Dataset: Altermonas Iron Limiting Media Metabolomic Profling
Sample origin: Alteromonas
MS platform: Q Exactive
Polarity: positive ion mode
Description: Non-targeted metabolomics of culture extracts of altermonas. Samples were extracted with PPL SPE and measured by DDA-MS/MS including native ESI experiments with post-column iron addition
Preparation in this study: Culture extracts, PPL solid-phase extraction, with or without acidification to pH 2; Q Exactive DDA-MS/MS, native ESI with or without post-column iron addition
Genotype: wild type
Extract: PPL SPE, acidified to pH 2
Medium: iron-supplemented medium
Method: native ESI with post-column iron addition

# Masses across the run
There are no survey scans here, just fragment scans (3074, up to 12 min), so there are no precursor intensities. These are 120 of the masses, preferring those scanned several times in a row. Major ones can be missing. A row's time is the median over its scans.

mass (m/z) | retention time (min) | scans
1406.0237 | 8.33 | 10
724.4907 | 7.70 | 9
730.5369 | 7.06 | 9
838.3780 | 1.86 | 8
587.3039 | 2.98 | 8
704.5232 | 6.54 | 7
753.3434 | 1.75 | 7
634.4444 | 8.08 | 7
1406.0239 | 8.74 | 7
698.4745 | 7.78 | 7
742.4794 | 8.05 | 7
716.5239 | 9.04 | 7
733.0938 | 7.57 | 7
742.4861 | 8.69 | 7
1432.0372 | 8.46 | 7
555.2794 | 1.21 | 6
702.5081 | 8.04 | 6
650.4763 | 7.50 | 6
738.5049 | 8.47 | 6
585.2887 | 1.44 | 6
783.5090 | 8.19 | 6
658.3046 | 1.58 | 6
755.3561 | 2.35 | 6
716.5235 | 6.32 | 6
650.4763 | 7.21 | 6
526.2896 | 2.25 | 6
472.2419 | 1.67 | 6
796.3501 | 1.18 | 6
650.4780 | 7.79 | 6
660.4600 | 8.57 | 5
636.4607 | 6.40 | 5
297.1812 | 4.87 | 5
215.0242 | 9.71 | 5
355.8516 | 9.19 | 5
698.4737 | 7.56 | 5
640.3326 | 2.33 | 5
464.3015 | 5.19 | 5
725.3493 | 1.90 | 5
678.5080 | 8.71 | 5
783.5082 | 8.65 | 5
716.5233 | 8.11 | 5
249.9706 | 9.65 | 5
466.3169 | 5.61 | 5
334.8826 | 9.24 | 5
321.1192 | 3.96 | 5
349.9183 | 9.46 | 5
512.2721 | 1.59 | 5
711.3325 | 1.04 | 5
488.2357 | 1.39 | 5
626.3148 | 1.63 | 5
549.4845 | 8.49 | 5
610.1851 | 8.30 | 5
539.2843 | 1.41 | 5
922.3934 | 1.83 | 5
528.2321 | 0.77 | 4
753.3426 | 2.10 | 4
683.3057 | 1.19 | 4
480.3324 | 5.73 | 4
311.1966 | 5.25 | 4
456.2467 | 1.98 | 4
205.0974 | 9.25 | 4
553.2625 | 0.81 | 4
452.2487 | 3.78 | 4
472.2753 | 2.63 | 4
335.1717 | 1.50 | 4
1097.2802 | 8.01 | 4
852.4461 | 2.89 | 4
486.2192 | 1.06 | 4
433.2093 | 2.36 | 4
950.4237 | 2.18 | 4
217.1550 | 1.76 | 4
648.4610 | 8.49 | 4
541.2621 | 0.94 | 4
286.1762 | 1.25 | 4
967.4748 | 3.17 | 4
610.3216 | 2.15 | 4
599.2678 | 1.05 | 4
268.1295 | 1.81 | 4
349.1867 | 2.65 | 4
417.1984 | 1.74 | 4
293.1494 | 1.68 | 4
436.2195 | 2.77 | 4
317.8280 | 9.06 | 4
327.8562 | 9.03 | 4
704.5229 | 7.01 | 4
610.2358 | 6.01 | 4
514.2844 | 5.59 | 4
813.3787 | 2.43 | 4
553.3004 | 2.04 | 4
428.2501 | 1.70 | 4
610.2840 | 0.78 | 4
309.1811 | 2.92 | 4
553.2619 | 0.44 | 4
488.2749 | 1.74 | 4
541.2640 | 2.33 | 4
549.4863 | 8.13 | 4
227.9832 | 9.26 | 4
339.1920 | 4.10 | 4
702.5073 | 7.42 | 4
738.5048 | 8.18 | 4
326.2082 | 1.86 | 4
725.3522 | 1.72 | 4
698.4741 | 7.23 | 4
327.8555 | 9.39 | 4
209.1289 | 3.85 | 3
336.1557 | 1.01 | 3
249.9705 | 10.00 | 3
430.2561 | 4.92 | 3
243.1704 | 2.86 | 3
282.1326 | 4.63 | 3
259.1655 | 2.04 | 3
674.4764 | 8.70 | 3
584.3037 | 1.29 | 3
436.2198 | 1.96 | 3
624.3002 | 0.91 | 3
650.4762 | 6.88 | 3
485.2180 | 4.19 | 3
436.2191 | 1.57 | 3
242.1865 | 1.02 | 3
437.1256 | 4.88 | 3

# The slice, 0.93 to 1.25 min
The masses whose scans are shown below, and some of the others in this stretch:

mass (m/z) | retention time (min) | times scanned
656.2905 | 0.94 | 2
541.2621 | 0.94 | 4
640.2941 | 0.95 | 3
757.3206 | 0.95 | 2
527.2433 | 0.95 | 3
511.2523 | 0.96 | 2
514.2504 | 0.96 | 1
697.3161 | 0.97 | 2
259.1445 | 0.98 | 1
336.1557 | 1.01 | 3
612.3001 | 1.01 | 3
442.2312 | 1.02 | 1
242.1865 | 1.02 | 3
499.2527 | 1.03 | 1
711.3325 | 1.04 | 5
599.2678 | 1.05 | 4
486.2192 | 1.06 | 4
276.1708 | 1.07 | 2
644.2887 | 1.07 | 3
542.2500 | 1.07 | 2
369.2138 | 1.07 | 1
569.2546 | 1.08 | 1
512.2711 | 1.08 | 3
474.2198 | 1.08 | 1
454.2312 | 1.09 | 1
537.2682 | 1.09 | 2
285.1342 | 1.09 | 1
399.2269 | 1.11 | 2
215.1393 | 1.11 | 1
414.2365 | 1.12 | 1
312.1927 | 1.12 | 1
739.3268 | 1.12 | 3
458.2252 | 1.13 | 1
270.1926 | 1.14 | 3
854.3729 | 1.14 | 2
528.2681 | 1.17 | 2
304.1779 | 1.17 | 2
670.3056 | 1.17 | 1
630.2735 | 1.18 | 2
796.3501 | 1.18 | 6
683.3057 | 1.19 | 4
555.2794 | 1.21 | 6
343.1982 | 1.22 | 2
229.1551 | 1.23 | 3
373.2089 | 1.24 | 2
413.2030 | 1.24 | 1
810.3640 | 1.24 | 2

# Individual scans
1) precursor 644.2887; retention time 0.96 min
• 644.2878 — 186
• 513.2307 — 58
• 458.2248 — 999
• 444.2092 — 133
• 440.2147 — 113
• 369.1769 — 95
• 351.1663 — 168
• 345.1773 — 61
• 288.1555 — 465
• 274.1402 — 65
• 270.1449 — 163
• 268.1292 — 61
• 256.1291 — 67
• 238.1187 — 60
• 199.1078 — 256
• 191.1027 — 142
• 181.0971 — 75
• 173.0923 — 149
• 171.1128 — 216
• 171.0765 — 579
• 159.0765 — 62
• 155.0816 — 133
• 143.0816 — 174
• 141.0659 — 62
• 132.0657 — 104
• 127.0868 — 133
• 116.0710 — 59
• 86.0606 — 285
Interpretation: Ion formula probably C26H42N7O12+. This ion alone may not settle the call. Confidence 0.62.
Peaks:
- 86.0606 = C4H8NO+
- 116.0710 = C5H10NO2+
- 127.0868 = C6H11N2O+
- 132.0657 = C5H10NO3+
- 141.0659 = C6H9N2O2+
- 143.0816 = C6H11N2O2+
- 155.0816 = C7H11N2O2+
- 159.0765 = C6H11N2O3+
- 171.0765 = C7H11N2O3+
- 171.1128 = C8H15N2O2+
- 173.0923 = C7H13N2O3+
- 181.0971 = C9H13N2O2+
- 191.1027 = C7H15N2O4+
- 199.1078 = C9H15N2O3+
- 238.1187 = C11H16N3O3+
- 256.1291 = C11H18N3O4+
- 268.1292 = C12H18N3O4+
- 270.1449 = C12H20N3O4+
- 288.1555 = C12H22N3O5+
- 513.2307 = C21H33N6O9+
- 644.2878 = C26H42N7O12+ (precursor)

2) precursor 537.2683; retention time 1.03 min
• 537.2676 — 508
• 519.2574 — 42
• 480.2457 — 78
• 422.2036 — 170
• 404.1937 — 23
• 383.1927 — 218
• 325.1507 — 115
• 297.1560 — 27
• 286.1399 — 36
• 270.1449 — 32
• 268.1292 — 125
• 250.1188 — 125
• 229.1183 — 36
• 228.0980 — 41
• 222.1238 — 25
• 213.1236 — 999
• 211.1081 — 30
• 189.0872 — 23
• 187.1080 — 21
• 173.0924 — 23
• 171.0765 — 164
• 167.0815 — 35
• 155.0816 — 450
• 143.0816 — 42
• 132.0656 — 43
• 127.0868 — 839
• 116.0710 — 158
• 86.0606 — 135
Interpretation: Likely formula C24H36N6O8 ([M+H]+, ion C24H37N6O8+). Confidence 1.00.
Peaks:
- 86.0606 = C4H8NO+
- 116.0710 = C5H10NO2+
- 127.0868 = C6H11N2O+
- 132.0656 = C5H10NO3+
- 143.0816 = C6H11N2O2+
- 155.0816 = C7H11N2O2+
- 171.0765 = C7H11N2O3+
- 213.1236 = C10H17N2O3+
- 228.0980 = C9H14N3O4+
- 250.1188 = C12H16N3O3+
- 268.1292 = C12H18N3O4+
- 325.1507 = C14H21N4O5+
- 383.1927 = C17H27N4O6+
- 422.2036 = C19H28N5O6+
- 480.2457 = C22H34N5O7+ (loss of C2H3NO)
- 519.2574 = C24H35N6O7+ (loss of H2O)
- 537.2676 = C24H37N6O8+ (precursor)

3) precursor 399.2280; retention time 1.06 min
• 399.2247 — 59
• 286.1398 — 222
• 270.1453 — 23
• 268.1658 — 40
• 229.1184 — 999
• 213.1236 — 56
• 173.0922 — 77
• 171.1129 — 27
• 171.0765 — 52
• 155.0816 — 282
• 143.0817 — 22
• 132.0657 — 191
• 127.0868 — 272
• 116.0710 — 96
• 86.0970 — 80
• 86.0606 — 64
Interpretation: Candidate ion formulas, none certain: C23H31N2O4+, score 0.66. The first would be C23H30N2O4 as [M+H]+. Assuming C23H31N2O4+: assigned product ions: 229.1184 C10H17N2O4+, 213.1236 C10H17N2O3+, 173.0922 C7H13N2O3+, 171.0765 C7H11N2O3+, 155.0816 C7H11N2O2+, 132.0657 C5H10NO3+, 127.0868 C6H11N2O+, 116.0710 C5H10NO2+, 86.0970 C5H12N+, 86.0606 C4H8NO+.

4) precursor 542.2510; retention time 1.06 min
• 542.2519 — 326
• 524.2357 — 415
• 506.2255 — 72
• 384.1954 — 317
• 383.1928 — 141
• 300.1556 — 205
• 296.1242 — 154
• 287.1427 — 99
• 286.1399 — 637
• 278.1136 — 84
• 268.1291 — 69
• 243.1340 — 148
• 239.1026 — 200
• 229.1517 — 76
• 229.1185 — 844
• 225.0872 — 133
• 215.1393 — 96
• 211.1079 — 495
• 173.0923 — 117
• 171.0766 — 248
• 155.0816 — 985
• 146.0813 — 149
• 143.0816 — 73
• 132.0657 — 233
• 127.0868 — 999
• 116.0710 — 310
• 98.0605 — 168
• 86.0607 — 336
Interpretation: Low-mass fragments fit 173.0923 C7H13N2O3+, 171.0766 C7H11N2O3+, 155.0816 C7H11N2O2+, 146.0813 C6H12NO3+, 143.0816 C6H11N2O2+, 132.0657 C5H10NO3+, 127.0868 C6H11N2O+, 116.0710 C5H10NO2+, 98.0605 C5H8NO+, 86.0607 C4H8NO+.

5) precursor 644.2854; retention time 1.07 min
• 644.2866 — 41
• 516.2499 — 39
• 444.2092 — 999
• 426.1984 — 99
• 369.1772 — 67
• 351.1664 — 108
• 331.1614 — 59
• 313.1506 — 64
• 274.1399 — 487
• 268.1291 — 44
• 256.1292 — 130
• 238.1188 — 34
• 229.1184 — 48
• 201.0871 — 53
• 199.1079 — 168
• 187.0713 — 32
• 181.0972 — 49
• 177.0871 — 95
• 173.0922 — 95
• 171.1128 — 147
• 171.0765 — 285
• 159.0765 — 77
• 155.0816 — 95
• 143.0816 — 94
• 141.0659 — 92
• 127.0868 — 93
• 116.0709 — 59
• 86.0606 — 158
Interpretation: Low-mass fragments fit 173.0922 C7H13N2O3+, 171.0765 C7H11N2O3+, 159.0765 C6H11N2O3+, 155.0816 C7H11N2O2+, 143.0816 C6H11N2O2+, 141.0659 C6H9N2O2+, 127.0868 C6H11N2O+, 116.0709 C5H10NO2+, 86.0606 C4H8NO+.

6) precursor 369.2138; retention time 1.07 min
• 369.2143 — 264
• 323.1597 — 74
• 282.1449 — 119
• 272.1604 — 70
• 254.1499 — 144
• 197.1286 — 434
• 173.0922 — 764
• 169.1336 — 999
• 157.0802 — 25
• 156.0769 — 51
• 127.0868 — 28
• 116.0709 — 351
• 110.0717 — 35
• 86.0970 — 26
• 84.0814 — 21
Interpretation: Likely formula C17H28N4O5 ([M+H]+, ion C17H29N4O5+). Confidence 0.99. Likely class: Polypeptides.
Peaks:
- 116.0709 = C5H10NO2+
- 156.0769 = C6H10N3O2+
- 169.1336 = C9H17N2O+
- 173.0922 = C7H13N2O3+
- 197.1286 = C10H17N2O2+
- 254.1499 = C12H20N3O3+
- 272.1604 = C12H22N3O4+ (loss of C5H7NO)
- 282.1449 = C13H20N3O4+ (loss of C4H9NO)
- 323.1597 = C16H23N2O5+ (loss of CH6N2)
- 369.2143 = C17H29N4O5+ (precursor)
Possible structures for C17H28N4O5 [M+H]+ (probability):
- Pro-Val-Gly-Pro, CC(C)C(NC(=O)C1CCCN1)C(=O)NCC(=O)N1CCCC1C(=O)O 0.58
- not listed 0.42

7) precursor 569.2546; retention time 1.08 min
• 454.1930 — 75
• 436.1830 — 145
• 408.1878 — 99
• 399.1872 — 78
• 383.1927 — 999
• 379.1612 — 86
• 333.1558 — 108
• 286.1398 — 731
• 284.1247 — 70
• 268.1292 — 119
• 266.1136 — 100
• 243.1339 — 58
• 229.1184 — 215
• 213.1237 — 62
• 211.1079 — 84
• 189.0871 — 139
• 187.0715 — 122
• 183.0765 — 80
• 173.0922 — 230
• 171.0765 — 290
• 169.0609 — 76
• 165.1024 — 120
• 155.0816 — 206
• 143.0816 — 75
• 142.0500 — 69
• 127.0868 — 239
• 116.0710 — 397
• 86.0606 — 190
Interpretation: Low-mass fragments fit 173.0922 C7H13N2O3+, 171.0765 C7H11N2O3+, 169.0609 C7H9N2O3+, 165.1024 C9H13N2O+, 155.0816 C7H11N2O2+, 143.0816 C6H11N2O2+, 142.0500 C6H8NO3+, 127.0868 C6H11N2O+, 116.0710 C5H10NO2+, 86.0606 C4H8NO+.

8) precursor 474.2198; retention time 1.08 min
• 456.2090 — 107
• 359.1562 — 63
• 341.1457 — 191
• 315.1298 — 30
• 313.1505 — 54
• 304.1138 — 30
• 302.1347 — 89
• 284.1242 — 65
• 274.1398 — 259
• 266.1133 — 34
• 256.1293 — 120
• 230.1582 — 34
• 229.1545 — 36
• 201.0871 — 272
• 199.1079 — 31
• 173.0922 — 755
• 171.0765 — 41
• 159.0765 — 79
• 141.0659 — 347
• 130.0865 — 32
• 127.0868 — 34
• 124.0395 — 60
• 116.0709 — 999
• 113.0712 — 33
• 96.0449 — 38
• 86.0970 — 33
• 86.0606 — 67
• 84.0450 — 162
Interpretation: Likely formula C19H31N5O9 ([M+H]+, ion C19H32N5O9+). Confidence 0.94.
Peaks:
- 84.0450 = C4H6NO+
- 86.0606 = C4H8NO+
- 116.0709 = C5H10NO2+
- 124.0395 = C6H6NO2+
- 141.0659 = C6H9N2O2+
- 159.0765 = C6H11N2O3+
- 171.0765 = C7H11N2O3+
- 173.0922 = C7H13N2O3+
- 201.0871 = C8H13N2O4+
- 256.1293 = C11H18N3O4+
- 274.1398 = C11H20N3O5+
- 284.1242 = C12H18N3O5+
- 302.1347 = C12H20N3O6+
- 341.1457 = C14H21N4O6+
- 359.1562 = C14H23N4O7+
- 456.2090 = C19H30N5O8+ (loss of H2O)

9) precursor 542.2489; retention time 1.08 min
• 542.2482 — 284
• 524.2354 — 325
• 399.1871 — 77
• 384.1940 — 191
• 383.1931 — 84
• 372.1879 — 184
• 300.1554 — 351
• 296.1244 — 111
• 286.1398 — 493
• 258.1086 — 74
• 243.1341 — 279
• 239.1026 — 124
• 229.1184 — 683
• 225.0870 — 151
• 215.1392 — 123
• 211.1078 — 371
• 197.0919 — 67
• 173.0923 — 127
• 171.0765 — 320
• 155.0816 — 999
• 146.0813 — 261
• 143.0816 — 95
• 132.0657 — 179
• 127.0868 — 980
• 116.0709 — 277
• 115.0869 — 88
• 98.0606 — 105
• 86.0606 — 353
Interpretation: Low-mass fragments fit 173.0923 C7H13N2O3+, 171.0765 C7H11N2O3+, 155.0816 C7H11N2O2+, 146.0813 C6H12NO3+, 143.0816 C6H11N2O2+, 132.0657 C5H10NO3+, 127.0868 C6H11N2O+, 116.0709 C5H10NO2+, 115.0869 C5H11N2O+, 98.0606 C5H8NO+, 86.0606 C4H8NO+. Candidate ion formulas, none certain: C28H36N3O8+, score 0.11.

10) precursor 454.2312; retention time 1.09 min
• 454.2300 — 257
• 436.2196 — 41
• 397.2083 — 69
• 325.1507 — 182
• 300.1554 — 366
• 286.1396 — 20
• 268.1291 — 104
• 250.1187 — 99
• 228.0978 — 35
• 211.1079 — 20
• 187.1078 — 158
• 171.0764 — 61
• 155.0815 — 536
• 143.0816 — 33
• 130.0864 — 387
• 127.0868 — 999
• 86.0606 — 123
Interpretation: Low-mass fragments fit 171.0764 C7H11N2O3+, 155.0815 C7H11N2O2+, 130.0864 C6H12NO2+, 127.0868 C6H11N2O+, 86.0606 C4H8NO+. Candidate ion formulas, none certain: C20H32N5O7+, score 0.12.

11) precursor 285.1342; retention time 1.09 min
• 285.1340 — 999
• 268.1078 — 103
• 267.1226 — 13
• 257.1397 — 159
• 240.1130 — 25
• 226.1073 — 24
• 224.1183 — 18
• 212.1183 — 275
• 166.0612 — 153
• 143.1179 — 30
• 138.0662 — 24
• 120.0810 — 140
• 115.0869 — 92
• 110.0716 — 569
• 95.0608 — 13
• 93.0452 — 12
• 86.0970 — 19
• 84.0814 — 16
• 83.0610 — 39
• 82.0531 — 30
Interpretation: Likely CYCLO(-HIS-PHE), O=C1NC(Cc2cnc[nH]2)C(=O)NC1Cc1ccccc1 or a close isomer (C15H16N4O2, [M+H]+). Confidence 0.71. Likely class: Carboxylic acids and derivatives.
Peaks:
- 83.0610 = C4H7N2+
- 110.0716 = C5H8N3+
- 115.0869 = C5H11N2O+
- 120.0810 = C8H10N+
- 138.0662 = C6H8N3O+
- 166.0612 = C7H8N3O2+
- 212.1183 = C13H14N3+ (loss of C2H3NO2)
- 240.1130 = C14H14N3O+ (loss of CH3NO)
- 257.1397 = C14H17N4O+ (loss of CO)
- 268.1078 = C15H14N3O2+ (loss of NH3)
- 285.1340 = C15H17N4O2+ (precursor)

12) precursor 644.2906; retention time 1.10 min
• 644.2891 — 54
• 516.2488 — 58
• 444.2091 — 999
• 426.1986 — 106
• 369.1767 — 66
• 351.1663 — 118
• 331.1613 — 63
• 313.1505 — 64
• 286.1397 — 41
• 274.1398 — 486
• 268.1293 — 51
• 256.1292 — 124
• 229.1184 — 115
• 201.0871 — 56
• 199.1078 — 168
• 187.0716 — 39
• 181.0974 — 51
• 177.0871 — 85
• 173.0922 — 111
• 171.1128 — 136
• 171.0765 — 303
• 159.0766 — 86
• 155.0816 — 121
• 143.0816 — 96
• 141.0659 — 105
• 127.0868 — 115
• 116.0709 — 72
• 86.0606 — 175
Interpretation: Low-mass fragments fit 173.0922 C7H13N2O3+, 171.0765 C7H11N2O3+, 159.0766 C6H11N2O3+, 155.0816 C7H11N2O2+, 143.0816 C6H11N2O2+, 141.0659 C6H9N2O2+, 127.0868 C6H11N2O+, 116.0709 C5H10NO2+, 86.0606 C4H8NO+.

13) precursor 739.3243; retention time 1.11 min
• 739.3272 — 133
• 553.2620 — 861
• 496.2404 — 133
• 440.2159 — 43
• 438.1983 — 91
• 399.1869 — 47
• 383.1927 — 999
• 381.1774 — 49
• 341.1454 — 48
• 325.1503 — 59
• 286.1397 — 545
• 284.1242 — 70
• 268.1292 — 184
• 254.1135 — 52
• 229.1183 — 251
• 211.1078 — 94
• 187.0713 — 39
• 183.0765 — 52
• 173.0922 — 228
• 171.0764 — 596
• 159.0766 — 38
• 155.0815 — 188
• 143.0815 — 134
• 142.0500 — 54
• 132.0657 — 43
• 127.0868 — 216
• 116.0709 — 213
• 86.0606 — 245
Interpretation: Likely formula C31H46N8O13 ([M+H]+, ion C31H47N8O13+). Confidence 0.74.
Peaks:
- 86.0606 = C4H8NO+
- 116.0709 = C5H10NO2+
- 127.0868 = C6H11N2O+
- 132.0657 = C5H10NO3+
- 142.0500 = C6H8NO3+
- 143.0815 = C6H11N2O2+
- 155.0815 = C7H11N2O2+
- 171.0764 = C7H11N2O3+
- 173.0922 = C7H13N2O3+
- 183.0765 = C8H11N2O3+
- 211.1078 = C10H15N2O3+
- 229.1183 = C10H17N2O4+
- 254.1135 = C11H16N3O4+
- 268.1292 = C12H18N3O4+
- 284.1242 = C12H18N3O5+
- 286.1397 = C12H20N3O5+
- 739.3272 = C31H47N8O13+ (precursor)

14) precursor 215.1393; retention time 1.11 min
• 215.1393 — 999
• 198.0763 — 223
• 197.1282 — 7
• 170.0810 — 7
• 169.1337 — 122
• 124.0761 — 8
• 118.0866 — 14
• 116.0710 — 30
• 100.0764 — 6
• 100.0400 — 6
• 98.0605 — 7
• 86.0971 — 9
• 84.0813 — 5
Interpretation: Likely formula C10H18N2O3 ([M+H]+, ion C10H19N2O3+).

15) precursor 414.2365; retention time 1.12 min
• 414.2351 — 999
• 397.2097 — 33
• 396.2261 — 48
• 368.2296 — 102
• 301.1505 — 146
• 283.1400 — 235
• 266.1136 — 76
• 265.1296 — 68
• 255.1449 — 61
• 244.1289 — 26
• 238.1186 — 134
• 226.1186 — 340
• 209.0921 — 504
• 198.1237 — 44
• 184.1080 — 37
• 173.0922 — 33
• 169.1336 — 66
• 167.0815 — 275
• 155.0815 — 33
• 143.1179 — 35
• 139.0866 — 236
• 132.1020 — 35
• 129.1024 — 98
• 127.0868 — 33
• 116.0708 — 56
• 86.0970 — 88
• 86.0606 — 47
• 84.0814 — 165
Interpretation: [M+H]+ of C18H31N5O6; a weak lead is NCCCCC(NC(=O)C1CCCN1C(=O)CNC(=O)C1CC(O)CN1)C(=O)O or something close to it. This scan alone may not settle the call. Confidence 0.54.
Peaks:
- 84.0814 = C5H10N+
- 86.0606 = C4H8NO+
- 86.0970 = C5H12N+
- 116.0708 = C5H10NO2+
- 127.0868 = C6H11N2O+
- 129.1024 = C6H13N2O+
- 132.1020 = C6H14NO2+
- 139.0866 = C7H11N2O+
- 143.1179 = C7H15N2O+
- 155.0815 = C7H11N2O2+
- 167.0815 = C8H11N2O2+
- 169.1336 = C9H17N2O+
- 173.0922 = C7H13N2O3+
- 184.1080 = C8H14N3O2+
- 198.1237 = C9H16N3O2+
- 209.0921 = C10H13N2O3+
- 226.1186 = C10H16N3O3+
- 238.1186 = C11H16N3O3+
- 244.1289 = C10H18N3O4+
- 255.1449 = C11H19N4O3+
- 265.1296 = C12H17N4O3+
- 266.1136 = C12H16N3O4+
- 283.1400 = C12H19N4O4+
- 301.1505 = C12H21N4O5+
- 368.2296 = C17H30N5O4+ (loss of CH2O2)
- 396.2261 = C18H30N5O5+ (loss of H2O)
- 397.2097 = C18H29N4O6+ (loss of NH3)
- 414.2351 = C18H32N5O6+ (precursor)

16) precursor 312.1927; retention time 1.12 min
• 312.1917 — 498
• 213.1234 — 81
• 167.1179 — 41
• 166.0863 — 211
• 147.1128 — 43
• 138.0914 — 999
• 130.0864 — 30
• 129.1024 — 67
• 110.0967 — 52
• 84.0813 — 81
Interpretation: Ion formula probably C15H26N3O4+. Confidence 0.58.
Peaks:
- 84.0813 = C5H10N+
- 110.0967 = C7H12N+
- 129.1024 = C6H13N2O+
- 138.0914 = C8H12NO+
- 147.1128 = C6H15N2O2+
- 166.0863 = C9H12NO2+
- 167.1179 = C9H15N2O+
- 213.1234 = C10H17N2O3+ (loss of C5H9NO)
- 312.1917 = C15H26N3O4+ (precursor)
Possible structures for C15H25N3O4 [M+H]+ (probability):
- NCCCCC(NC(=O)C1CCCN1C(=O)C1CC1)C(=O)O (in silico) 0.12
- not listed 0.88

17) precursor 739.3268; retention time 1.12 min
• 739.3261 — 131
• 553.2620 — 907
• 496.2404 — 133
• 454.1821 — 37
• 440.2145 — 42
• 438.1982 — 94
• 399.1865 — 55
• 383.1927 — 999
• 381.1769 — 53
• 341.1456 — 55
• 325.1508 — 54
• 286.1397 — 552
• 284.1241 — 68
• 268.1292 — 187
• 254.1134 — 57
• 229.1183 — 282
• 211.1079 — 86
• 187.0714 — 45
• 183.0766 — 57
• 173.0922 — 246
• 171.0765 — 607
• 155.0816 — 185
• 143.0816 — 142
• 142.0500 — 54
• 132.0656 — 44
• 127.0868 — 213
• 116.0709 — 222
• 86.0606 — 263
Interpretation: Likely formula C31H46N8O13 ([M+H]+, ion C31H47N8O13+). Confidence 0.74.
Peaks:
- 86.0606 = C4H8NO+
- 116.0709 = C5H10NO2+
- 127.0868 = C6H11N2O+
- 132.0656 = C5H10NO3+
- 142.0500 = C6H8NO3+
- 143.0816 = C6H11N2O2+
- 155.0816 = C7H11N2O2+
- 171.0765 = C7H11N2O3+
- 173.0922 = C7H13N2O3+
- 183.0766 = C8H11N2O3+
- 187.0714 = C7H11N2O4+
- 211.1079 = C10H15N2O3+
- 229.1183 = C10H17N2O4+
- 254.1134 = C11H16N3O4+
- 268.1292 = C12H18N3O4+
- 284.1241 = C12H18N3O5+
- 286.1397 = C12H20N3O5+
- 739.3261 = C31H47N8O13+ (precursor)

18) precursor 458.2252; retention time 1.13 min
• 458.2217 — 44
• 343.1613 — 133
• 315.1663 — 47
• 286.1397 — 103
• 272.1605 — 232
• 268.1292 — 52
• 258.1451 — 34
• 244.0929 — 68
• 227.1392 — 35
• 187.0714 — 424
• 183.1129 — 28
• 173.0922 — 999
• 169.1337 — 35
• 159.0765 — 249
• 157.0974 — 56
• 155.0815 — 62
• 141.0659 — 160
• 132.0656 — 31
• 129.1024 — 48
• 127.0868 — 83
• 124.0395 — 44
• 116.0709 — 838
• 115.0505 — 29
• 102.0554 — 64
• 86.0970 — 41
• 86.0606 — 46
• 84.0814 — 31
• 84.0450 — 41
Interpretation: Ion formula probably C19H32N5O8+. This ion alone may not settle the call. Confidence 0.84.
Peaks:
- 84.0450 = C4H6NO+
- 86.0606 = C4H8NO+
- 86.0970 = C5H12N+
- 102.0554 = C4H8NO2+
- 116.0709 = C5H10NO2+
- 124.0395 = C6H6NO2+
- 127.0868 = C6H11N2O+
- 129.1024 = C6H13N2O+
- 141.0659 = C6H9N2O2+
- 155.0815 = C7H11N2O2+
- 157.0974 = C7H13N2O2+
- 159.0765 = C6H11N2O3+
- 173.0922 = C7H13N2O3+
- 187.0714 = C7H11N2O4+
- 244.0929 = C9H14N3O5+
- 268.1292 = C12H18N3O4+
- 272.1605 = C12H22N3O4+
- 286.1397 = C12H20N3O5+
- 315.1663 = C13H23N4O5+
- 343.1613 = C14H23N4O6+
- 458.2217 = C19H32N5O8+ (precursor)

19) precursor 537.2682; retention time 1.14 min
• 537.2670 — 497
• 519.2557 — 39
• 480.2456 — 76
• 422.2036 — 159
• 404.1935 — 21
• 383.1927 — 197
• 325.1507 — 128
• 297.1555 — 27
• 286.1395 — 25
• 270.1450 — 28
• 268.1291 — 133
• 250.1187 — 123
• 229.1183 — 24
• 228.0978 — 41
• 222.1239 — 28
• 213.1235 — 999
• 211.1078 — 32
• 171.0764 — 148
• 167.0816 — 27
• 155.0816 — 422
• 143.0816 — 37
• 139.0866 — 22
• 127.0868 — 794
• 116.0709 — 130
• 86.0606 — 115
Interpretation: Likely formula C24H36N6O8 ([M+H]+, ion C24H37N6O8+). Confidence 1.00. Likely class: Carboxylic acids and derivatives.
Peaks:
- 86.0606 = C4H8NO+
- 116.0709 = C5H10NO2+
- 127.0868 = C6H11N2O+
- 155.0816 = C7H11N2O2+
- 171.0764 = C7H11N2O3+
- 213.1235 = C10H17N2O3+
- 228.0978 = C9H14N3O4+
- 250.1187 = C12H16N3O3+
- 268.1291 = C12H18N3O4+
- 325.1507 = C14H21N4O5+
- 383.1927 = C17H27N4O6+
- 422.2036 = C19H28N5O6+
- 480.2456 = C22H34N5O7+ (loss of C2H3NO)
- 537.2670 = C24H37N6O8+ (precursor)

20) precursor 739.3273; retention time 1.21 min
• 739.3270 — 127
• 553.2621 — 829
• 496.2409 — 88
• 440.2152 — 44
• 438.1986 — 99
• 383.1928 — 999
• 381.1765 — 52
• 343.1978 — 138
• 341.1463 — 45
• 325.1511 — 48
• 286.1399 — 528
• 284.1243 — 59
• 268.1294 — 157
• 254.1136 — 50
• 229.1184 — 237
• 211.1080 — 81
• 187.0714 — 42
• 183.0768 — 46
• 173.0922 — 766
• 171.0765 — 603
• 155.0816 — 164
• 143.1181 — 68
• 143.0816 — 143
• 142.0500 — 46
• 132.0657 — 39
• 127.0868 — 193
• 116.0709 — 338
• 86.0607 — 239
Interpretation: Likely formula C31H46N8O13 ([M+H]+, ion C31H47N8O13+). Confidence 0.74.
Peaks:
- 86.0607 = C4H8NO+
- 116.0709 = C5H10NO2+
- 127.0868 = C6H11N2O+
- 142.0500 = C6H8NO3+
- 143.0816 = C6H11N2O2+
- 143.1181 = C7H15N2O+
- 155.0816 = C7H11N2O2+
- 171.0765 = C7H11N2O3+
- 173.0922 = C7H13N2O3+
- 183.0768 = C8H11N2O3+
- 187.0714 = C7H11N2O4+
- 211.1080 = C10H15N2O3+
- 229.1184 = C10H17N2O4+
- 254.1136 = C11H16N3O4+
- 268.1294 = C12H18N3O4+
- 284.1243 = C12H18N3O5+
- 286.1399 = C12H20N3O5+
- 440.2152 = C19H30N5O7+
- 739.3270 = C31H47N8O13+ (precursor)

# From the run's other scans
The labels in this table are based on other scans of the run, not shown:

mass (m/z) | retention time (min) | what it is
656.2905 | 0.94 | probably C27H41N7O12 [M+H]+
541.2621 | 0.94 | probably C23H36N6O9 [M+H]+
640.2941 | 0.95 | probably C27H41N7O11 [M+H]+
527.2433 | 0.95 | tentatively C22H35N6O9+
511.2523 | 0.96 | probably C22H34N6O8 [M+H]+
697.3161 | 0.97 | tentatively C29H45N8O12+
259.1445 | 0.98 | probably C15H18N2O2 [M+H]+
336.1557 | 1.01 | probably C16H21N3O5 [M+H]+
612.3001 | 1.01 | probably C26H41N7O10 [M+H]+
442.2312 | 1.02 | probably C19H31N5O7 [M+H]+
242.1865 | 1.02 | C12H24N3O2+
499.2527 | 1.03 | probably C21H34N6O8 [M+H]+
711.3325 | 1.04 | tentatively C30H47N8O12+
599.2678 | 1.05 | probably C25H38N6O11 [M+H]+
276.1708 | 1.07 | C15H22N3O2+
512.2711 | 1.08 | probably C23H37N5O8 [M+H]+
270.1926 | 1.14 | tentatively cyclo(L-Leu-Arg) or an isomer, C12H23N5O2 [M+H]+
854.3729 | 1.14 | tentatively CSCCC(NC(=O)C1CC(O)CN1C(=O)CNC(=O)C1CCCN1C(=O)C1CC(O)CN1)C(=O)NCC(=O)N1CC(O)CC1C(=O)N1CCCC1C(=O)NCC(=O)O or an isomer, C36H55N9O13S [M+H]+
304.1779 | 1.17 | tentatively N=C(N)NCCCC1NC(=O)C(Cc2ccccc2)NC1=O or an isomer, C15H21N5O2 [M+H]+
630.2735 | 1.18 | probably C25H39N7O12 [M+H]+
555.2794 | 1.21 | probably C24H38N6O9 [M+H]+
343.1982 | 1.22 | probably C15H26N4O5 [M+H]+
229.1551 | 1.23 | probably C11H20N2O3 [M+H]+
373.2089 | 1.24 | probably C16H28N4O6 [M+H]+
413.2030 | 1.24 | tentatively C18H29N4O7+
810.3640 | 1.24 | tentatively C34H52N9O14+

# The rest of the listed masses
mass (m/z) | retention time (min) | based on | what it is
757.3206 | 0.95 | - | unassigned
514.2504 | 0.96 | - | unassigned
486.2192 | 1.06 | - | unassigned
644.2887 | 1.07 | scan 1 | tentatively C26H42N7O12+
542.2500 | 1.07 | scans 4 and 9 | unassigned
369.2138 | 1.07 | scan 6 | probably C17H28N4O5 [M+H]+
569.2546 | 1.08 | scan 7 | unassigned
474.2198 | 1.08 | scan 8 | probably C19H31N5O9 [M+H]+
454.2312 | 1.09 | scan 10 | unassigned
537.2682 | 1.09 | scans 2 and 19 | probably C24H36N6O8 [M+H]+
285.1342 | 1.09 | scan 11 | likely CYCLO(-HIS-PHE) or an isomer, C15H16N4O2 [M+H]+
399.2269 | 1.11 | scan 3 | unassigned
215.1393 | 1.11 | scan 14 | probably C10H18N2O3 [M+H]+
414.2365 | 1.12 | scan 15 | tentatively NCCCCC(NC(=O)C1CCCN1C(=O)CNC(=O)C1CC(O)CN1)C(=O)O or an isomer, C18H31N5O6 [M+H]+
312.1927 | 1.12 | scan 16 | tentatively C15H26N3O4+
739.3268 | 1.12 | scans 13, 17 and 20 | probably C31H46N8O13 [M+H]+
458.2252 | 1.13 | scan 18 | tentatively C19H32N5O8+
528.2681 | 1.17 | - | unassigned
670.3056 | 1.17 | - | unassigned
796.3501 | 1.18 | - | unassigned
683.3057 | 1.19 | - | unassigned